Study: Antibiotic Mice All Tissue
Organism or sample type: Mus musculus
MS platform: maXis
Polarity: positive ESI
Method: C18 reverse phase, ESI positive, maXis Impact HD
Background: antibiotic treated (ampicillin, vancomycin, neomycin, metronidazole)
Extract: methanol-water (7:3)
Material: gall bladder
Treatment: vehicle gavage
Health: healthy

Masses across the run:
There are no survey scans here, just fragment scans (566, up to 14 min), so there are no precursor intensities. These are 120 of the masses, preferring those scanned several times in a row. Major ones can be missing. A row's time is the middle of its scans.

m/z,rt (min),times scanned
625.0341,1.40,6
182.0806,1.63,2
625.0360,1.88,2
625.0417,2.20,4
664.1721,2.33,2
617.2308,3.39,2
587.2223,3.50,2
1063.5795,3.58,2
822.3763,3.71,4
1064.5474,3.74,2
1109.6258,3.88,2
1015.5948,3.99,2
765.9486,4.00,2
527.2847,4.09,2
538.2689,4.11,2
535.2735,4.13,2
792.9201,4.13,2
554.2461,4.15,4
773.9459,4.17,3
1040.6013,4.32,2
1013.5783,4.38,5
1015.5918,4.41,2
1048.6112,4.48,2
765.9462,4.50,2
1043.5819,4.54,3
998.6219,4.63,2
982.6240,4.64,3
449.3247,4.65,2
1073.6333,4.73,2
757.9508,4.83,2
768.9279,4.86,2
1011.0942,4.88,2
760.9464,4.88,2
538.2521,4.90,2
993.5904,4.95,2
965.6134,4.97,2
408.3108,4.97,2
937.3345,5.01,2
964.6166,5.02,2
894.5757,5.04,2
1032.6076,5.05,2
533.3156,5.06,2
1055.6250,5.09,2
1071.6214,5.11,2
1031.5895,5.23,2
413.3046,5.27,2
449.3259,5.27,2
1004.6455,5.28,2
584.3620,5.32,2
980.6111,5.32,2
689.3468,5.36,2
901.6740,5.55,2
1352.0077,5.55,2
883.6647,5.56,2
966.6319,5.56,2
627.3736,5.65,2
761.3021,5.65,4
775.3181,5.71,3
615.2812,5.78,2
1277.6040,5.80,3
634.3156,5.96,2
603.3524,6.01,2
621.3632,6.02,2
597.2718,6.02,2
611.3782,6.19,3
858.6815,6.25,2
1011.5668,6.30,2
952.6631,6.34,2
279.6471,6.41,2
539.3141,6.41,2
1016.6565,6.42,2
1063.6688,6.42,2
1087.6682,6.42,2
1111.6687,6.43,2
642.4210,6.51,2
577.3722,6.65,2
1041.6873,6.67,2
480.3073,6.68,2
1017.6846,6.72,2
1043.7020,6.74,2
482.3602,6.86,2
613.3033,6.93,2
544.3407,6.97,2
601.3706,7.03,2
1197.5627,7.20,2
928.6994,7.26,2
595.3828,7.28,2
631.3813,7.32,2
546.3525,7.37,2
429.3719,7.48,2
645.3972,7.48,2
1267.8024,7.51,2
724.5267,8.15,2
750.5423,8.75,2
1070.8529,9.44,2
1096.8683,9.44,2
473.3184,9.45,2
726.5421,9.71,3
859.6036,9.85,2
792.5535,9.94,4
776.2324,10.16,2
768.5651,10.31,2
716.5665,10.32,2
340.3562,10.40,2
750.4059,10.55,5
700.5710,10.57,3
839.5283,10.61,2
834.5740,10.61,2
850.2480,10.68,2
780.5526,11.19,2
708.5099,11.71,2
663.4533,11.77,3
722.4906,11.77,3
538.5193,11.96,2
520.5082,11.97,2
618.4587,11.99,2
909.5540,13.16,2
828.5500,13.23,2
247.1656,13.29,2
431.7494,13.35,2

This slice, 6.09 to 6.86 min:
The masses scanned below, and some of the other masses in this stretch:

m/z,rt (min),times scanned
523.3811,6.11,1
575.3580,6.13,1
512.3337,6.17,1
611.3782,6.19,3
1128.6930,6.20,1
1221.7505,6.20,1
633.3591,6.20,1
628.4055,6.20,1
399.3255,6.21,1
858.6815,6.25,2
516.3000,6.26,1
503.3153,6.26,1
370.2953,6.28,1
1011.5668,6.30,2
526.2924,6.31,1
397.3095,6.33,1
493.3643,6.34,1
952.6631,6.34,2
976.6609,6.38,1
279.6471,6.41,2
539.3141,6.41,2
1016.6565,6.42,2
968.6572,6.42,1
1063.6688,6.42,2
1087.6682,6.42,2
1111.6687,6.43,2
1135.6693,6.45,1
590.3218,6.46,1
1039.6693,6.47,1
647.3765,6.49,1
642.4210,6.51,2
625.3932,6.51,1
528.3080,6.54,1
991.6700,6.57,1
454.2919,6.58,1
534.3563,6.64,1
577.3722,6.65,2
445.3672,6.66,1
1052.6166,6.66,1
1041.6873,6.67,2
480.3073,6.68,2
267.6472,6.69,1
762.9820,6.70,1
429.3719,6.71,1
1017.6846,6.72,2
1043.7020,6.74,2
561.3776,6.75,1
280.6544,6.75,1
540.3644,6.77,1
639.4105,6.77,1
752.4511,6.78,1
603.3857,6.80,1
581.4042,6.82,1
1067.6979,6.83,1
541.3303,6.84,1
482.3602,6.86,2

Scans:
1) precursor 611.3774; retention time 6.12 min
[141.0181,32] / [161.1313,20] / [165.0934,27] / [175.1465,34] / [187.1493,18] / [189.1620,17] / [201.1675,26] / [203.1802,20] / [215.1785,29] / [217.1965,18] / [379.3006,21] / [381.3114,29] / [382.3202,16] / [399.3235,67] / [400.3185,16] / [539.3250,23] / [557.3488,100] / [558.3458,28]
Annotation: The ion is C33H55O10+. This scan alone may not settle the call.

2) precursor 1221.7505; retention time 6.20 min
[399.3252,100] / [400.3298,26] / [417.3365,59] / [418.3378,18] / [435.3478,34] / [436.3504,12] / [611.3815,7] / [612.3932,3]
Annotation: C66H109O20+; most likely C33H54O10 as [2M+H]+. No structure assigned. Another ion of the same compound would help confirm this.
Peak formulas, by exact mass: 399.3252 C27H43O2+ | 417.3365 C27H45O3+ | 435.3478 C27H47O4+

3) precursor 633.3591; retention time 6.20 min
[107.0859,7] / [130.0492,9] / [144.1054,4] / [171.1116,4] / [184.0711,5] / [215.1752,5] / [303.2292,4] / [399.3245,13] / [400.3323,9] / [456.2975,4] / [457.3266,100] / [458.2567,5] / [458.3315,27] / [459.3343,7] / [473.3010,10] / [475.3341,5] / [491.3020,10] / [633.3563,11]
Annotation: C33H54NaO10+; most likely C33H54O10 as [M+Na]+. No structure assigned. Likely class: Steroids and steroid derivatives.
Peak formulas, by exact mass: 107.0859 C8H11+ | 303.2292 C18H32NaO2+ | 399.3245 C27H43O2+ | 457.3266 C27H46NaO4+ | 633.3563 C33H54NaO10+ precursor

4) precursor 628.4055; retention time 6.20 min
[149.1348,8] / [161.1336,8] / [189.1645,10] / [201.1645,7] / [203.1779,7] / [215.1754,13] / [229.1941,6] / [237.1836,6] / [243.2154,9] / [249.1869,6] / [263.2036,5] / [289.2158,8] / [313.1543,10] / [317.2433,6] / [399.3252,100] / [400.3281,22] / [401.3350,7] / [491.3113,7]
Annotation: Appears at about the same time as scan 2, and the two masses fit one molecule, C33H54O10, as [2M+H]+ there and [M+NH4]+ here. So this ion is probably C33H58NO10+.
Peak formulas, by exact mass: 203.1779 C15H23+ | 229.1941 C17H25+ | 237.1836 C15H25O2+ | 289.2158 C19H29O2+ | 399.3252 C27H43O2+

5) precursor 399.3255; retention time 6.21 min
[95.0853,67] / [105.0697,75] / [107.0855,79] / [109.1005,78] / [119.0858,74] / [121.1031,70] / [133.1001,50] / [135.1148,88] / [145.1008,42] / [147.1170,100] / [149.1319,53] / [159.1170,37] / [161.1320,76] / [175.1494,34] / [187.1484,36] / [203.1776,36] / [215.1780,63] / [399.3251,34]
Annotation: The ion is C27H43O2+. May be an in-source fragment.
Peak formulas, by exact mass: 95.0853 C7H11+ | 105.0697 C8H9+ | 107.0855 C8H11+ | 109.1005 C8H13+ | 119.0858 C9H11+ | 133.1001 C10H13+ | 145.1008 C11H13+ | 147.1170 C11H15+ | 149.1319 C11H17+ | 159.1170 C12H15+ | 161.1320 C12H17+ | 187.1484 C14H19+ | 215.1780 C16H23+ | 399.3251 C27H43O2+ precursor

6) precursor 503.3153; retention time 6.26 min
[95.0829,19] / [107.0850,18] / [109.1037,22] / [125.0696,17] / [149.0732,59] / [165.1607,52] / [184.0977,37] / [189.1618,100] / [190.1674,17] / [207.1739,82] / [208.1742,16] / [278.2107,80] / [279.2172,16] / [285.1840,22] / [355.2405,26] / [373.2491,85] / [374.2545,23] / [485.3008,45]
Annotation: Small ions: 107.0850 C8H11+.

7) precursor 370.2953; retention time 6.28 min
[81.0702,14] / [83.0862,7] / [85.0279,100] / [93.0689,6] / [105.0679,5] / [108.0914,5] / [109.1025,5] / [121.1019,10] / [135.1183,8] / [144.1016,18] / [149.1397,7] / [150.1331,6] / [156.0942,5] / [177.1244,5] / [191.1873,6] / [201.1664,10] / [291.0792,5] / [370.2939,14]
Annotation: The ion is C21H40NO4+.
Peak formulas, by exact mass: 81.0702 C6H9+ | 83.0862 C6H11+ | 85.0279 C4H5O2+ | 93.0689 C7H9+ | 144.1016 C7H14NO2+ | 370.2939 C21H40NO4+ precursor

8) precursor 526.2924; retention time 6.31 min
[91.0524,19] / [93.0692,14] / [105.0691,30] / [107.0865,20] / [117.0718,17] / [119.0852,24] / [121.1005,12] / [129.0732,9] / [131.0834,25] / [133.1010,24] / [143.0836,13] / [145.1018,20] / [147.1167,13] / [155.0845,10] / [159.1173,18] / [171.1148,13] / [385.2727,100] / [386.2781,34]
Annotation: The ion is C27H45NO7P+.
Peak formulas, by exact mass: 93.0692 C7H9+ | 105.0691 C8H9+ | 119.0852 C9H11+ | 121.1005 C9H13+ | 133.1010 C10H13+ | 147.1167 C11H15+ | 155.0845 C12H11+ | 385.2727 C25H37O3+

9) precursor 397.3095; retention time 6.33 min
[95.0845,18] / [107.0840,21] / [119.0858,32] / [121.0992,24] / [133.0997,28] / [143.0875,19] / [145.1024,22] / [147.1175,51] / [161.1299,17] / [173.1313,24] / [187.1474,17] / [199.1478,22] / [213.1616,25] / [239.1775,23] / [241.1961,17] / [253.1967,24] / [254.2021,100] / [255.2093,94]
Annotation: The ion is C27H41O2+.
Peak formulas, by exact mass: 95.0845 C7H11+ | 119.0858 C9H11+ | 173.1313 C13H17+ | 187.1474 C14H19+ | 199.1478 C15H19+ | 239.1775 C18H23+ | 254.2021 C19H26+• | 255.2093 C19H27+

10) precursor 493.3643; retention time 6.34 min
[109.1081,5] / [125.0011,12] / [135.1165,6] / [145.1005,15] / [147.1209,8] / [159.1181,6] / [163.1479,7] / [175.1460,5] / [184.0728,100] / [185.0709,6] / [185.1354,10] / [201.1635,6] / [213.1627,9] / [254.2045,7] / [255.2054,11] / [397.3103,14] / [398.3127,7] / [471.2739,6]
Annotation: Small ions: 163.1479 C12H19+, 145.1005 C11H13+, 135.1165 C10H15+.

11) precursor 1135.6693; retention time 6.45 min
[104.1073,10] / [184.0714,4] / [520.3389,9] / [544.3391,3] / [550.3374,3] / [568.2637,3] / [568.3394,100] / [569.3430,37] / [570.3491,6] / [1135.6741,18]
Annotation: The ion is C60H101N2O14P2+. Much of the strong signal is not assigned to this ion.

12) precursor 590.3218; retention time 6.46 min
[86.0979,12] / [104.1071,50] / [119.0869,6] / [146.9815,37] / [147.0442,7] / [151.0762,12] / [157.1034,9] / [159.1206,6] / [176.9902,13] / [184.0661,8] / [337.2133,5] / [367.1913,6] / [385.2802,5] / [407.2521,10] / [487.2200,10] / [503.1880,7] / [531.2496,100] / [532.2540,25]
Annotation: The ion is C30H50NNaO7P+.

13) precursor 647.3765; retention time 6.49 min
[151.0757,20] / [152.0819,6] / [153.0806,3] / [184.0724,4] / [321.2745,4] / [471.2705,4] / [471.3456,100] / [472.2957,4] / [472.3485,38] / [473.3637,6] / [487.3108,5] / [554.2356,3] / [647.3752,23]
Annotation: C34H56NaO10+; most likely C34H56O10 as [M+Na]+. No structure assigned.
Peak formulas, by exact mass: 151.0757 C9H11O2+ | 471.2705 C26H40NaO6+ | 471.3456 C30H47O4+ | 647.3752 C34H56NaO10+ precursor

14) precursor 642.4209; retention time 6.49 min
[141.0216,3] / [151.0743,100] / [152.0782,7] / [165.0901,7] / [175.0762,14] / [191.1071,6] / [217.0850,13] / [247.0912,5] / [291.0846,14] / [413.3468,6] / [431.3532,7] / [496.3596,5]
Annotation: Comes out with scan 13, and the two masses fit one molecule, C34H56O10, as [M+Na]+ there and [M+NH4]+ here. So this ion is probably C34H60NO10+.
Peak formulas, by exact mass: 151.0743 C9H11O2+ | 165.0901 C10H13O2+ | 217.0850 C13H13O3+ | 291.0846 C15H15O6+

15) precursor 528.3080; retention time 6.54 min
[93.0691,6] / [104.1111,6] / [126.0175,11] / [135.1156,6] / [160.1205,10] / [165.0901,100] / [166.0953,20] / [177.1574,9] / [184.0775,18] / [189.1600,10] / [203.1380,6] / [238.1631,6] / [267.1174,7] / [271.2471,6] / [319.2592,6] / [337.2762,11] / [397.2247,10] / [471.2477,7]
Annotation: C27H47NO7P+; most likely C27H46NO7P as [M+H]+. No structure assigned. This scan alone may not settle the call.
Peak formulas, by exact mass: 93.0691 C7H9+ | 126.0175 C5H4NO3+ | 135.1156 C10H15+ | 165.0901 C10H13O2+ | 267.1174 C21H15+ | 337.2762 C24H35N+• | 471.2477 C24H40O7P+

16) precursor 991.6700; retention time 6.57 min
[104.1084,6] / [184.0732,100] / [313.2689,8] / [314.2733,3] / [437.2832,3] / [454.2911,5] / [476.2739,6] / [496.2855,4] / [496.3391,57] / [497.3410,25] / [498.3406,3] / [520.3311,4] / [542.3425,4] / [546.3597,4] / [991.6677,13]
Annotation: The ion is C48H101N2O14P2+. Likely class: Glycerophospholipids.
Peak formulas, by exact mass: 184.0732 C5H15NO4P+ | 454.2911 C21H45NO7P+ | 546.3597 C28H52NO9+ | 991.6677 C48H101N2O14P2+ precursor

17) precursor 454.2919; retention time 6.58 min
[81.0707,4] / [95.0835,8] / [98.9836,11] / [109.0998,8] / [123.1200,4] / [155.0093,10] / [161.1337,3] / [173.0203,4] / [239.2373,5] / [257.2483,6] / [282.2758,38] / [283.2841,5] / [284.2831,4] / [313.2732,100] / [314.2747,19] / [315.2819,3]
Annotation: LPE 16:0, C21H44NO7P, [M+H]+; lysophosphatidylethanolamine by its class-specific fragments.
Peak formulas, by exact mass: 98.9836 H4O4P+ | 155.0093 C3H8O5P+ | 239.2373 C16H31O+ | 313.2732 C19H37O3+

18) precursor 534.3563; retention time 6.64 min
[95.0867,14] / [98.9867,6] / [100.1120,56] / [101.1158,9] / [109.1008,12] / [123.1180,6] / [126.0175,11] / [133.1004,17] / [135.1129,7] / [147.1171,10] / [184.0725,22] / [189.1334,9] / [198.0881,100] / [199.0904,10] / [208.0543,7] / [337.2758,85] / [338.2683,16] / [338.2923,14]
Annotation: Small ions: 147.1171 C11H15+, 133.1004 C10H13+, 126.0175 C5H4NO3+, 109.1008 C8H13+, 100.1120 C6H14N+.

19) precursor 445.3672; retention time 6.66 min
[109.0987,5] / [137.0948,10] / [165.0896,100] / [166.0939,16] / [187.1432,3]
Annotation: C29H49O3+; most likely C29H48O3 as [M+H]+. No structure assigned.
Peak formulas, by exact mass: 137.0948 C9H13O+ | 165.0896 C10H13O2+
Structure candidates for C29H48O3 [M+H]+, most likely first: Cc1c(C)c2c(c(C)c1O)CCC(C)(CCCC(C)CCCC(C)CCCC(C)C=O)O2 (in silico) 0.09 | Cc1c(C)c2c(c(C)c1O)CCC(C)(CCCC(C)CCCC(C)CCCC1(C)CO1)O2 (in silico) 0.04 | Cc1c(C)c2c(c(C)c1O)CC(=O)C(C)(CCCC(C)CCCC(C)CCCC(C)C)O2 0.03 | something else 0.84

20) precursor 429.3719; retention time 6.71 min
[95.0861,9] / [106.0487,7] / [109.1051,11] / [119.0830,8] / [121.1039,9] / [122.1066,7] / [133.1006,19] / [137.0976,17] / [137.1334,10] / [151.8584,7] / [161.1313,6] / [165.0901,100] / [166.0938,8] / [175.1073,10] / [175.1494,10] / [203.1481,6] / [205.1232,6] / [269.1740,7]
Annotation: The ion is C29H49O2+.
Peak formulas, by exact mass: 95.0861 C7H11+ | 133.1006 C10H13+ | 161.1313 C12H17+ | 165.0901 C10H13O2+

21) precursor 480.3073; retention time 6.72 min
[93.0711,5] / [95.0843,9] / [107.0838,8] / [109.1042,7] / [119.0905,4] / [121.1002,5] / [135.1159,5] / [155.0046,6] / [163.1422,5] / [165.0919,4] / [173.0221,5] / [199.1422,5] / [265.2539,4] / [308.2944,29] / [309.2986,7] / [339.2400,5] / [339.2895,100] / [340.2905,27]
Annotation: Lipid: LPE 18:1 (C23H46NO7P, [M+H]+).
Peak formulas, by exact mass: 95.0843 C7H11+ | 121.1002 C9H13+ | 135.1159 C10H15+ | 308.2944 C20H38NO+ | 339.2895 C21H39O3+

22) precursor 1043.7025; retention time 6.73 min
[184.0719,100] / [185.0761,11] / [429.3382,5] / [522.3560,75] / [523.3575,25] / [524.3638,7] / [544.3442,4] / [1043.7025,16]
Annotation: The ion is C52H105N2O14P2+.

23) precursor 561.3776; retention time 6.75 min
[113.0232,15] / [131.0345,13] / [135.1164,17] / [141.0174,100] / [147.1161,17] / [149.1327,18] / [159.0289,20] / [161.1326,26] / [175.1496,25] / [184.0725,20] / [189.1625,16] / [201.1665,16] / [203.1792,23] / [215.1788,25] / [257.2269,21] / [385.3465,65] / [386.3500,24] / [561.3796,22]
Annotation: Best ion formula, uncertain: C33H53O7+.
Peak formulas, by exact mass: 113.0232 C5H5O3+ | 135.1164 C10H15+ | 141.0174 C6H5O4+ | 147.1161 C11H15+ | 149.1327 C11H17+ | 159.0289 C6H7O5+ | 161.1326 C12H17+ | 189.1625 C14H21+ | 203.1792 C15H23+ | 215.1788 C16H23+ | 257.2269 C19H29+ | 385.3465 C27H45O+ | 561.3796 C33H53O7+ precursor

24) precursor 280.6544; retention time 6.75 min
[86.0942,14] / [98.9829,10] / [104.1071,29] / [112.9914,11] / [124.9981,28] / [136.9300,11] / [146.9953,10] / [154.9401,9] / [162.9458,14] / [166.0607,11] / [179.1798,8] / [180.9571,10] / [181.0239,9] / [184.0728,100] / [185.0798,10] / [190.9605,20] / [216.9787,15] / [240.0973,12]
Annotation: Reads as inorganic or metal-containing ion. This scan alone may not settle the call.

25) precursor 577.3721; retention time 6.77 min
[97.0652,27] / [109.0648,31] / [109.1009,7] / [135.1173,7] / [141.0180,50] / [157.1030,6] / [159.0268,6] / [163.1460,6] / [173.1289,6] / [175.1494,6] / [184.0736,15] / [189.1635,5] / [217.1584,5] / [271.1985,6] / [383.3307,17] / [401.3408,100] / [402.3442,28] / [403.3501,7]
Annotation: C33H53O8+; most likely C33H52O8 as [M+H]+. No structure assigned. Likely class: Steroids and steroid derivatives.
Peak formulas, by exact mass: 97.0652 C6H9O+ | 109.0648 C7H9O+ | 109.1009 C8H13+ | 135.1173 C10H15+ | 141.0180 C6H5O4+ | 189.1635 C14H21+ | 217.1584 C15H21O+ | 383.3307 C27H43O+ | 401.3408 C27H45O2+
Structure candidates for C33H52O8 [M+H]+, most likely first: CC(CCCC(C)C1CCC2C3CCC4=CC(=O)CCC4(C)C3CCC12C)COC1OC(C(=O)O)C(O)C(O)C1O (in silico) 0.13 | something else 0.87

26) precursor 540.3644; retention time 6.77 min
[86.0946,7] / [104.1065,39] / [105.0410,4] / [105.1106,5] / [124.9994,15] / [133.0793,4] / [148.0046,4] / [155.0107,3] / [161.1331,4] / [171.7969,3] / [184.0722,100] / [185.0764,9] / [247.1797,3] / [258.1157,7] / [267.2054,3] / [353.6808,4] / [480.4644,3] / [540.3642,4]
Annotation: C26H55NO8P+; most likely C26H54NO8P as [M+H]+. No structure assigned.
Peak formulas, by exact mass: 104.1065 C5H14NO+ | 124.9994 C2H6O4P+ | 184.0722 C5H15NO4P+ | 540.3642 C26H55NO8P+ precursor
Structure candidates for C26H54NO8P [M+H]+, most likely first: CCCCCCCCCCCCOCC(COP(=O)([O-])OCC[N+](C)(C)C)OCCCCC(=O)OC 0.08 | CCCCCCCCCCCCCCCCOCC(COP(=O)([O-])OCC[N+](C)(C)C)OC(=O)OC 0.05 | something else 0.87

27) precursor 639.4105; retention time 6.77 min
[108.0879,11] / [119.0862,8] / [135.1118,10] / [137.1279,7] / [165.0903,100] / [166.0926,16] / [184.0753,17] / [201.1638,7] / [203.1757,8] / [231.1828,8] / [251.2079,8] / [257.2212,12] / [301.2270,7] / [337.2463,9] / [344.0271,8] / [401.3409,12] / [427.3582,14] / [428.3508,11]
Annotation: Best ion formula, uncertain: C35H59O10+. This scan alone may not settle the call.
Peak formulas, by exact mass: 165.0903 C10H13O2+ | 201.1638 C15H21+ | 401.3409 C27H45O2+

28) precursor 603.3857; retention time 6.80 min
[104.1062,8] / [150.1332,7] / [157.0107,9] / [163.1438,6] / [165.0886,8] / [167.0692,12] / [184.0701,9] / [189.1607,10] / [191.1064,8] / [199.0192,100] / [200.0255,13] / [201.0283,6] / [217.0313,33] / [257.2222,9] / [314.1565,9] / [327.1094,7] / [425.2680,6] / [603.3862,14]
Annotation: Best ion formula, uncertain: C33H56NaO8+. This scan alone may not settle the call.

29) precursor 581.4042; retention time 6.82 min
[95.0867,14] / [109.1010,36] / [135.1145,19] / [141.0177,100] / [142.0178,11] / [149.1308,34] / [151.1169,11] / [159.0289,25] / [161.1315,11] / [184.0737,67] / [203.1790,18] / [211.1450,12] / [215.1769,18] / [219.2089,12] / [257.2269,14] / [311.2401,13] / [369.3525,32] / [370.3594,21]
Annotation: Small ions: 161.1315 C12H17+, 109.1010 C8H13+.

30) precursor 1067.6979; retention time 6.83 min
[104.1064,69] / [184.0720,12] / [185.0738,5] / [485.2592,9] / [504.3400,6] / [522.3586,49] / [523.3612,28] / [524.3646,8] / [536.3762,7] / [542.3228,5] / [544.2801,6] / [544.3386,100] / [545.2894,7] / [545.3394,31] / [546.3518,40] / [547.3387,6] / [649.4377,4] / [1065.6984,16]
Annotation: Best ion formula, uncertain: C52H104N2NaO14P2+. What was isolated is the M+2 isotope of that ion.

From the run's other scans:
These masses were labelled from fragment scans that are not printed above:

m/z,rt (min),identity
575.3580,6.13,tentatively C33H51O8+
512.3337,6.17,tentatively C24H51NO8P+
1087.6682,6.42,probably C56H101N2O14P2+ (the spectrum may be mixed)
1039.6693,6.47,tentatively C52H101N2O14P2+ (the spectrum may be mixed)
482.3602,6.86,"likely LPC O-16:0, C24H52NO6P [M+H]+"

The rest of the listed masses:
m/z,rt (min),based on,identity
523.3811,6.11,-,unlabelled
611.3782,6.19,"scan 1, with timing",probably [M+H]+ of the molecule that gives 633.3591 (C33H54O10)
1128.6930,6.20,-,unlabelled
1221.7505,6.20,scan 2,probably C33H54O10 [2M+H]+
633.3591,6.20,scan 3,probably C33H54O10 [M+Na]+
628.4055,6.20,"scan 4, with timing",probably [M+NH4]+ of the molecule that gives 633.3591 (C33H54O10)
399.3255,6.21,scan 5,C27H43O2+
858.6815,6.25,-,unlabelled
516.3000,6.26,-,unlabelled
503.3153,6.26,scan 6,unlabelled
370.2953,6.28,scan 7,C21H40NO4+
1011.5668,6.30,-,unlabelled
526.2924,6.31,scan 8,C27H45NO7P+
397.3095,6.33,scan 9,C27H41O2+
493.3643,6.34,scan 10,unlabelled
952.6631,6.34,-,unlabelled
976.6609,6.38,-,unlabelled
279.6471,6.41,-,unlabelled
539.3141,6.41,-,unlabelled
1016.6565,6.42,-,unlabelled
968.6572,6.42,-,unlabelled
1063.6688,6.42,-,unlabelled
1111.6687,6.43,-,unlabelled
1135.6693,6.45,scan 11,probably C60H101N2O14P2+ (the spectrum may be mixed)
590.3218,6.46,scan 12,probably C30H50NNaO7P+
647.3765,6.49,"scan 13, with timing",probably [M+Na]+ of the molecule that gives 642.4210 (C34H56O10)
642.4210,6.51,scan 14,probably C34H56O10 [M+NH4]+
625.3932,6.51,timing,probably [M+H]+ of the molecule that gives 642.4210 (C34H56O10)
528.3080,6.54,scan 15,probably C27H46NO7P [M+H]+
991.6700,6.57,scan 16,C48H101N2O14P2+
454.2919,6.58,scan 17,"LPE 16:0, C21H44NO7P [M+H]+"
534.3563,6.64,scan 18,unlabelled
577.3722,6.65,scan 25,probably C33H52O8 [M+H]+
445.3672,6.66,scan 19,probably C29H48O3 [M+H]+
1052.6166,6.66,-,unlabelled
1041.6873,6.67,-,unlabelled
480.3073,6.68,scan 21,"LPE 18:1, C23H46NO7P [M+H]+"
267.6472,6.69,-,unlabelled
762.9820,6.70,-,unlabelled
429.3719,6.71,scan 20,C29H49O2+
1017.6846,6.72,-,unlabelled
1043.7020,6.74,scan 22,probably C52H105N2O14P2+
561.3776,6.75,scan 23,tentatively C33H53O7+
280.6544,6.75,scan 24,probably an inorganic or metal-containing ion
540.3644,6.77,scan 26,probably C26H54NO8P [M+H]+
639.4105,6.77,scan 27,tentatively C35H59O10+
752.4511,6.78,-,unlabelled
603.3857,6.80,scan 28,tentatively C33H56NaO8+
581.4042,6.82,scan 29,unlabelled
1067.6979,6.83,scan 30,perhaps an isotope peak of C52H104N2NaO14P2+
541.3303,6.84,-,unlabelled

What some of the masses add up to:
- At 6.20 min, 3 masses probably come from one molecule, C33H54O10: 633.3591 [M+Na]+, 611.3782 [M+H]+ and 628.4055 [M+NH4]+.
- At 6.51 min, 3 masses probably come from one molecule, C34H56O10: 642.4210 [M+NH4]+, 625.3932 [M+H]+ and 647.3765 [M+Na]+.